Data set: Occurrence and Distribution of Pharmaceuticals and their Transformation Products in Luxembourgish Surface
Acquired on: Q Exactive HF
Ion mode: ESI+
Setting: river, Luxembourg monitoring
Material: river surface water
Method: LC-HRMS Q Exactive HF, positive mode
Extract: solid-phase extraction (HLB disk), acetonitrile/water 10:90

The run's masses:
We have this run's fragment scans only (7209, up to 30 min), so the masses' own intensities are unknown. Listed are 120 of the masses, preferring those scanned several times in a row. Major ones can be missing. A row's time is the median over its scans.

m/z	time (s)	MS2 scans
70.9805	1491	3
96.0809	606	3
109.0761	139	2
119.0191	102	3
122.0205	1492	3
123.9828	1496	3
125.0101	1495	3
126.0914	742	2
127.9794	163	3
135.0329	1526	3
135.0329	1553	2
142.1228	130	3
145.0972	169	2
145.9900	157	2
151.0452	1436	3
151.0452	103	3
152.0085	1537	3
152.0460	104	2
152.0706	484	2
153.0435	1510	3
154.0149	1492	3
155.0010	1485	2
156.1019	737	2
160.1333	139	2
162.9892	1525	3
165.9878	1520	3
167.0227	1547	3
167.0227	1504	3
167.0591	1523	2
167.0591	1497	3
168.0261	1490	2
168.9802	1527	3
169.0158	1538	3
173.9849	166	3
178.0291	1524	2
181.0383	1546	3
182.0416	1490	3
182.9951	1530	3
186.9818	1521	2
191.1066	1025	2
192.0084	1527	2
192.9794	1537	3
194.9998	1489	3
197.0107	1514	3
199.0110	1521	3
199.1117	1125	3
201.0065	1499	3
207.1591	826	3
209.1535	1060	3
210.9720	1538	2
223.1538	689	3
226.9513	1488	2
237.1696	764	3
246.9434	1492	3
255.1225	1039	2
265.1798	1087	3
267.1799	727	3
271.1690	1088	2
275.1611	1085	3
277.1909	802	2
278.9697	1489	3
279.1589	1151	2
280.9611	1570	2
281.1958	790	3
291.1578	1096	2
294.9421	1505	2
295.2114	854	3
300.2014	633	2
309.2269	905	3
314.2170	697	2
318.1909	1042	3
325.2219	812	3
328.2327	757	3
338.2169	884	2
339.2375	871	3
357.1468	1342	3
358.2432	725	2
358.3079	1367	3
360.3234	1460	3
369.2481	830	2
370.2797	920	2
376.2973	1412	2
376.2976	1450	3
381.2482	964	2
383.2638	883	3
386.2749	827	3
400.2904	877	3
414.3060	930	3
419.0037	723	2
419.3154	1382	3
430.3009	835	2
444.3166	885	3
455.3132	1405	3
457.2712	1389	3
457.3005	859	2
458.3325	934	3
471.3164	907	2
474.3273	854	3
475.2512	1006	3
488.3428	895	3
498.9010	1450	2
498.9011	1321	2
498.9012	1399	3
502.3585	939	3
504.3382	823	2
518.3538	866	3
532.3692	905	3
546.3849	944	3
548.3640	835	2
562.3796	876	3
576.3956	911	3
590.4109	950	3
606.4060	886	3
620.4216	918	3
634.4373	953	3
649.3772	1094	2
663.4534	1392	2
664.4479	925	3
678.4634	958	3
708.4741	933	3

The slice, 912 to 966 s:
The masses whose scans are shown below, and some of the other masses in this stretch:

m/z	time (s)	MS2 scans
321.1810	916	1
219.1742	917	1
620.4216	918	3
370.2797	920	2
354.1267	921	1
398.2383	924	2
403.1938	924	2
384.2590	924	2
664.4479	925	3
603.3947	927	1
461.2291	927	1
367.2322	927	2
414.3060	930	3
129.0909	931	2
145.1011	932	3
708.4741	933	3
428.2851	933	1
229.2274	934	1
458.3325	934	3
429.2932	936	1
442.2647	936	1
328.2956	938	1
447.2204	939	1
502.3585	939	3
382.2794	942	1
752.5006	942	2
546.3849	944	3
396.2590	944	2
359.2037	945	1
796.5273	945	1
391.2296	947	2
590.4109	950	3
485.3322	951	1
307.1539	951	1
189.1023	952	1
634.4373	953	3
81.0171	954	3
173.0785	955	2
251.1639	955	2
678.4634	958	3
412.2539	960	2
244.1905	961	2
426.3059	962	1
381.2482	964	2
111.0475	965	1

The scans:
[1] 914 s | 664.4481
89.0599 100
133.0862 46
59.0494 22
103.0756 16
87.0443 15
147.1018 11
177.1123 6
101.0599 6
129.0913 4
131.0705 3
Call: Likely formula C30H62O14 ([M+NH4]+, ion C30H66NO14+). Confidence 0.97.
Fragment ions:
- 177.1123 C8H17O4+
- 147.1018 C7H15O3+
- 133.0862 C6H13O3+
- 103.0756 C5H11O2+
- 101.0599 C5H9O2+
- 89.0599 C4H9O2+
- 87.0443 C4H7O2+
- 59.0494 C3H7O+

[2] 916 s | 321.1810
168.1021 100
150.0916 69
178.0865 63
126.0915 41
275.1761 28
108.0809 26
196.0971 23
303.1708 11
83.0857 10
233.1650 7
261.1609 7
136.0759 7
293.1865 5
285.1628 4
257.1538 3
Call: Likely formula C17H24N2O4 ([M+H]+, ion C17H25N2O4+). Confidence 0.90.
Fragment ions:
- 303.1708 C17H23N2O3+
- 293.1865 C16H25N2O3+
- 275.1761 C16H23N2O2+
- 261.1609 C15H21N2O2+
- 233.1650 C14H21N2O+
- 196.0971 C10H14NO3+
- 178.0865 C10H12NO2+
- 168.1021 C9H14NO2+
- 150.0916 C9H12NO+
- 136.0759 C8H10NO+
- 126.0915 C7H12NO+
- 108.0809 C7H10N+
- 83.0857 C6H11+

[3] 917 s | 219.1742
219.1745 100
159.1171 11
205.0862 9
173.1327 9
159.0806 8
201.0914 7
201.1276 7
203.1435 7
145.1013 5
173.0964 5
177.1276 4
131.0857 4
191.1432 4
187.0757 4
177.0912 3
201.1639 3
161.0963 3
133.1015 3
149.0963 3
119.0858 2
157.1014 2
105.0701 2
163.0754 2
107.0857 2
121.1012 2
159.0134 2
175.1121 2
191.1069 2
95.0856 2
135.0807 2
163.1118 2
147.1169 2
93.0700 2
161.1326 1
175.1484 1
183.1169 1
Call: Composition C15H23O+; not identified further. Confidence 1.00.
Fragment ions:
- 219.1745 precursor
- 203.1435 C14H19O+
- 201.1639 C15H21+
- 191.1432 C13H19O+
- 177.1276 C12H17O+
- 175.1484 C13H19+
- 175.1121 C12H15O+
- 173.1327 C13H17+
- 163.1118 C11H15O+
- 161.1326 C12H17+
- 161.0963 C11H13O+
- 159.1171 C12H15+
- 157.1014 C12H13+
- 149.0963 C10H13O+
- 147.1169 C11H15+
- 145.1013 C11H13+
- 135.0807 C9H11O+
- 133.1015 C10H13+
- 131.0857 C10H11+
- 121.1012 C9H13+
- 119.0858 C9H11+
- 107.0857 C8H11+
- 105.0701 C8H9+
- 95.0856 C7H11+
- 93.0700 C7H9+

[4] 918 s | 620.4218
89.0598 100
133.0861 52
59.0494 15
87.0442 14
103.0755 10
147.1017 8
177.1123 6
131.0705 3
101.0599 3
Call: Likely formula C28H58O13 ([M+NH4]+, ion C28H62NO13+). Confidence 0.97.
Fragment ions:
- 177.1123 C8H17O4+
- 147.1017 C7H15O3+
- 133.0861 C6H13O3+
- 103.0755 C5H11O2+
- 89.0598 C4H9O2+
- 87.0442 C4H7O2+
- 59.0494 C3H7O+

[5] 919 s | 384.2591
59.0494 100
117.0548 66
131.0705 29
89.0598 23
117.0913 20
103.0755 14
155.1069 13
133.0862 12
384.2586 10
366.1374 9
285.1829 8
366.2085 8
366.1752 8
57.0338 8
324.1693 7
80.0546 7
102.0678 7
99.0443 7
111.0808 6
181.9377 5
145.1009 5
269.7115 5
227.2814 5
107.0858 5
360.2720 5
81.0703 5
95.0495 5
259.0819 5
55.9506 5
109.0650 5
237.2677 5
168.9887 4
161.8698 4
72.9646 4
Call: Likely formula C17H34O8 ([M+NH4]+, ion C17H38NO8+). Confidence 0.93.
Fragment ions:
- 384.2586 precursor
- 155.1069 C9H15O2+
- 145.1009 C11H13+
- 133.0862 C6H13O3+
- 131.0705 C6H11O3+
- 117.0913 C6H13O2+
- 117.0548 C5H9O3+
- 111.0808 C7H11O+
- 109.0650 C7H9O+
- 107.0858 C8H11+
- 103.0755 C5H11O2+
- 99.0443 C5H7O2+
- 95.0495 C6H7O+
- 89.0598 C4H9O2+
- 81.0703 C6H9+
- 59.0494 C3H7O+
- 57.0338 C3H5O+

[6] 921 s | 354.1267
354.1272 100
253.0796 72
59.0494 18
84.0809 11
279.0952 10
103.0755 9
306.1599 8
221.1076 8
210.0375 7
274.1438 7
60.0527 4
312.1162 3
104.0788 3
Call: Likely formula C19H19N3O2S ([M+H]+, ion C19H20N3O2S+). Confidence 0.97.
Fragment ions:
- 354.1272 precursor
- 312.1162 C17H18N3OS+
- 306.1599 C19H20N3O+
- 279.0952 C17H15N2S+
- 253.0796 C15H13N2S+
- 221.1076 C15H13N2+
- 210.0375 C13H8NS+
- 103.0755 C5H11O2+
- 84.0809 C5H10N+
- 59.0494 C3H7O+
Candidates for C19H19N3O2S [M+H]+, with the chance of each:
- O=C(O)CN1CCN(C2=Nc3ccccc3Sc3ccccc32)CC1 (in silico): 0.22
- none of these: 0.78

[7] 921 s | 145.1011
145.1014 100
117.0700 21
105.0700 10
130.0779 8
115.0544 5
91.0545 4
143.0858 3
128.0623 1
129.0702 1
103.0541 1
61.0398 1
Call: Composition C11H13+; not identified further. Confidence 1.00.
Fragment ions:
- 145.1014 precursor
- 130.0779 C10H10+•
- 129.0702 C10H9+
- 117.0700 C9H9+
- 115.0544 C9H7+
- 105.0700 C8H9+
- 103.0541 C8H7+
- 91.0545 C7H7+

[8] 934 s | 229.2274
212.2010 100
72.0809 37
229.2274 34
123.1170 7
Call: Likely formula C13H28N2O ([M+H]+, ion C13H29N2O+). Confidence 0.93. Likely class: Carboximidic acids and derivatives.
Fragment ions:
- 229.2274 precursor
- 212.2010 C13H26NO+
- 123.1170 C9H15+
- 72.0809 C4H10N+
Candidates for C13H28N2O [M+H]+, with the chance of each:
- N-(4-aminobutyl)nonanamide, CCCCCCCCC(=O)NCCCCN (in silico): 0.12
- none of these: 0.88

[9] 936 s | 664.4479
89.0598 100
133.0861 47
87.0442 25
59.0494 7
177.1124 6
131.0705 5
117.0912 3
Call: Likely formula C30H62O14 ([M+NH4]+, ion C30H66NO14+). Confidence 0.97.
Fragment ions:
- 177.1124 C8H17O4+
- 133.0861 C6H13O3+
- 131.0705 C6H11O3+
- 89.0598 C4H9O2+
- 87.0442 C4H7O2+
- 59.0494 C3H7O+

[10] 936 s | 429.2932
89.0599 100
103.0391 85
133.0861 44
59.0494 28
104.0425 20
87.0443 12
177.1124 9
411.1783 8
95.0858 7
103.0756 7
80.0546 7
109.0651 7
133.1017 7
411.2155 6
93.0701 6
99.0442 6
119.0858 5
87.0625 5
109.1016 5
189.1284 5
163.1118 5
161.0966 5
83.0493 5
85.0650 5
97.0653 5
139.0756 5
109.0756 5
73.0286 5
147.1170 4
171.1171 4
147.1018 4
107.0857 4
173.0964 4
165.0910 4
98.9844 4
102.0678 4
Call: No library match. No confident formula. By mass alone: 133.1017 C10H13+, 133.0861 C6H13O3+, 119.0858 C9H11+, 109.1016 C8H13+, 109.0651 C7H9O+, 103.0756 C5H11O2+, 103.0391 C4H7O3+, 99.0442 C5H7O2+, 95.0858 C7H11+, 93.0701 C7H9+, 89.0599 C4H9O2+, 87.0443 C4H7O2+, 59.0494 C3H7O+.

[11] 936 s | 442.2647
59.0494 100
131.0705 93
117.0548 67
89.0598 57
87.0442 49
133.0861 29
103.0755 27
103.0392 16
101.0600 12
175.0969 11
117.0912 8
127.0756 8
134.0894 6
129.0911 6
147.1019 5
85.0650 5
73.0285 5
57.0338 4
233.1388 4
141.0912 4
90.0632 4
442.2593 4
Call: Likely formula C19H36O10 ([M+NH4]+, ion C19H40NO10+). Confidence 0.91.
Fragment ions:
- 233.1388 C11H21O5+
- 175.0969 C8H15O4+
- 147.1019 C7H15O3+
- 141.0912 C8H13O2+
- 133.0861 C6H13O3+
- 131.0705 C6H11O3+
- 129.0911 C7H13O2+
- 127.0756 C7H11O2+
- 117.0912 C6H13O2+
- 117.0548 C5H9O3+
- 103.0755 C5H11O2+
- 103.0392 C4H7O3+
- 101.0600 C5H9O2+
- 89.0598 C4H9O2+
- 87.0442 C4H7O2+
- 85.0650 C5H9O+
- 73.0285 C3H5O2+
- 59.0494 C3H7O+
- 57.0338 C3H5O+

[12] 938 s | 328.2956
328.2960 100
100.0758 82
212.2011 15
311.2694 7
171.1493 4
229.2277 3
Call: Tentative composition C18H38N3O2+. Confidence 0.85.
Fragment ions:
- 328.2960 precursor
- 311.2694 C18H35N2O2+
- 212.2011 C13H26NO+
- 171.1493 C9H19N2O+
- 100.0758 C5H10NO+

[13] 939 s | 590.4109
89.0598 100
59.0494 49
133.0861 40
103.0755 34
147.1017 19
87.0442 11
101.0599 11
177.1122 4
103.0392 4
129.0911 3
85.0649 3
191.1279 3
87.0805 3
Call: Likely formula C27H56O12 ([M+NH4]+, ion C27H60NO12+). Confidence 0.93. Likely class: Organooxygen compounds.
Fragment ions:
- 147.1017 C7H15O3+
- 133.0861 C6H13O3+
- 103.0755 C5H11O2+
- 101.0599 C5H9O2+
- 89.0598 C4H9O2+
- 87.0442 C4H7O2+
- 59.0494 C3H7O+

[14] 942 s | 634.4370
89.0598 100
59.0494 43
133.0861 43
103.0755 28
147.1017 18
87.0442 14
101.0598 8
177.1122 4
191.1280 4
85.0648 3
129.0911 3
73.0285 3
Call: Likely formula C29H60O13 ([M+NH4]+, ion C29H64NO13+). Confidence 0.95.
Fragment ions:
- 177.1122 C8H17O4+
- 147.1017 C7H15O3+
- 133.0861 C6H13O3+
- 103.0755 C5H11O2+
- 101.0598 C5H9O2+
- 89.0598 C4H9O2+
- 87.0442 C4H7O2+
- 59.0494 C3H7O+

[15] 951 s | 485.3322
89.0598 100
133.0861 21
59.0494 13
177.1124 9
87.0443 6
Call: Composition C23H49O10+; not identified further. Confidence 0.96.
Fragment ions:
- 177.1124 C8H17O4+
- 133.0861 C6H13O3+
- 89.0598 C4H9O2+
- 87.0443 C4H7O2+
- 59.0494 C3H7O+

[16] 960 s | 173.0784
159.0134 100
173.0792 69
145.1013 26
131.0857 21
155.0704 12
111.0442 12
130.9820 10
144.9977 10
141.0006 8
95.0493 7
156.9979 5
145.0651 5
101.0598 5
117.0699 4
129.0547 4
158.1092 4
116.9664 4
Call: Tentative composition C6H14NaO4+. Another ion of the same compound would help confirm this.

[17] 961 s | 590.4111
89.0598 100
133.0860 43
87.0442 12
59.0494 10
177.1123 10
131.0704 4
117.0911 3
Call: Likely formula C27H56O12 ([M+NH4]+, ion C27H60NO12+). Confidence 0.77. Likely class: Organooxygen compounds.
Fragment ions:
- 177.1123 C8H17O4+
- 133.0860 C6H13O3+
- 89.0598 C4H9O2+
- 87.0442 C4H7O2+
- 59.0494 C3H7O+
Candidates for C27H56O12 [M+NH4]+, with the chance of each:
- CC(CO)OCC(C)OCC(C)OCC(C)OCC(C)OCCOCCOCCOCCOCCOCCO (in silico): 0.13
- CCC(C)COCCOCCOCCOCCOCCOCCOCCOCCOCCOCCOCCO: 0.07
- CCCCCOCCOCCOCCOCCOCCOCCOCCOCCOCCOCCOCCO: 0.03
- none of these: 0.77

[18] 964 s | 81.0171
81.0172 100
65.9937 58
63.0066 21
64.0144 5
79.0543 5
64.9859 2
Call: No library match. No confident formula. Precursor loses H2O to 63.0066.

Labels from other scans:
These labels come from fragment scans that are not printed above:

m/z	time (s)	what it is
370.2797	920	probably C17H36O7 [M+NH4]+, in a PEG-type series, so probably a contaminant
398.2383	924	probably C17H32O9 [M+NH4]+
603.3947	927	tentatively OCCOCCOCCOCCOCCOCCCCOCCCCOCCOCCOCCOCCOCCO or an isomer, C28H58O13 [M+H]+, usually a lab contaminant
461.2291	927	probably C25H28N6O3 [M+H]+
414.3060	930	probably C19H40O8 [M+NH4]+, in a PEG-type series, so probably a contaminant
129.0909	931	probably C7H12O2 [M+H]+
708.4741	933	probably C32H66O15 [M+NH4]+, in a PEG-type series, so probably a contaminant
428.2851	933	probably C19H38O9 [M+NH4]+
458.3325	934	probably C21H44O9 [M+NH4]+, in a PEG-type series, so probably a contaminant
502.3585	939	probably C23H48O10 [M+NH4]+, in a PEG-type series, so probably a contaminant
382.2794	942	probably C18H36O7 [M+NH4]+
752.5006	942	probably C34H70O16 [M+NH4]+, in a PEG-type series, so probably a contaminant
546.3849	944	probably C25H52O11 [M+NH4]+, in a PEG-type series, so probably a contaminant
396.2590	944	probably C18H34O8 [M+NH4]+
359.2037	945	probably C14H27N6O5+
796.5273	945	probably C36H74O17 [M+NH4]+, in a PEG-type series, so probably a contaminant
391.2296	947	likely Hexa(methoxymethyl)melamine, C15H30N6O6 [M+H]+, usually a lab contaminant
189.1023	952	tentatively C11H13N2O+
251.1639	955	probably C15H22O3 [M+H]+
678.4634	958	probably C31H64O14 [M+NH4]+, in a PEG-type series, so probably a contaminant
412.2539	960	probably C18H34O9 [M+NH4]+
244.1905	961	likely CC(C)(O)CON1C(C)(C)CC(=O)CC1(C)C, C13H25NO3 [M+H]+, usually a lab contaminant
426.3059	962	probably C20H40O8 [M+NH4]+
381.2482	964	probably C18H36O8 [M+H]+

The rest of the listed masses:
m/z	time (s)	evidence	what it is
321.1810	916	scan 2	probably C17H24N2O4 [M+H]+
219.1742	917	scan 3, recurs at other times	C15H23O+ (perhaps background, or a peak's tail)
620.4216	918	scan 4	probably C28H58O13 [M+NH4]+, in a PEG-type series, so probably a contaminant
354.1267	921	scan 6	probably C19H19N3O2S [M+H]+
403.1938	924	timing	probably [M+Na]+ of the molecule that gives 398.2383 (C17H32O9)
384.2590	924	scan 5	probably C17H34O8 [M+NH4]+
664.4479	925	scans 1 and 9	probably C30H62O14 [M+NH4]+, in a PEG-type series, so probably a contaminant
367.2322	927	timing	probably [M+H]+ of the molecule that gives 384.2590 (C17H34O8)
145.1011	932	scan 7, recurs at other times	C11H13+ (perhaps background, or a peak's tail)
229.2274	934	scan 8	probably C13H28N2O [M+H]+
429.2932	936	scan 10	unassigned
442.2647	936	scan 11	probably C19H36O10 [M+NH4]+
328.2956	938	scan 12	tentatively C18H38N3O2+
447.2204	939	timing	probably [M+Na]+ of the molecule that gives 442.2647 (C19H36O10)
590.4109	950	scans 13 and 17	probably C27H56O12 [M+NH4]+, in a PEG-type series, so probably a contaminant
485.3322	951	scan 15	C23H49O10+, in a PEG-type series, so probably a contaminant
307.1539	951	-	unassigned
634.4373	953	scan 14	probably C29H60O13 [M+NH4]+, in a PEG-type series, so probably a contaminant
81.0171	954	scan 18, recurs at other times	unassigned (perhaps background, or a peak's tail)
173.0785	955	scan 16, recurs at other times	tentatively C6H14NaO4+ (perhaps background, or a peak's tail)
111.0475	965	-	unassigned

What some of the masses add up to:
- At 924 s, 2 masses probably come from one molecule, C17H32O9: 398.2383 [M+NH4]+ and 403.1938 [M+Na]+.
- At 924 s, 2 masses probably come from one molecule, C17H34O8: 384.2590 [M+NH4]+ and 367.2322 [M+H]+.
- At 936 s, 2 masses probably come from one molecule, C19H36O10: 442.2647 [M+NH4]+ and 447.2204 [M+Na]+.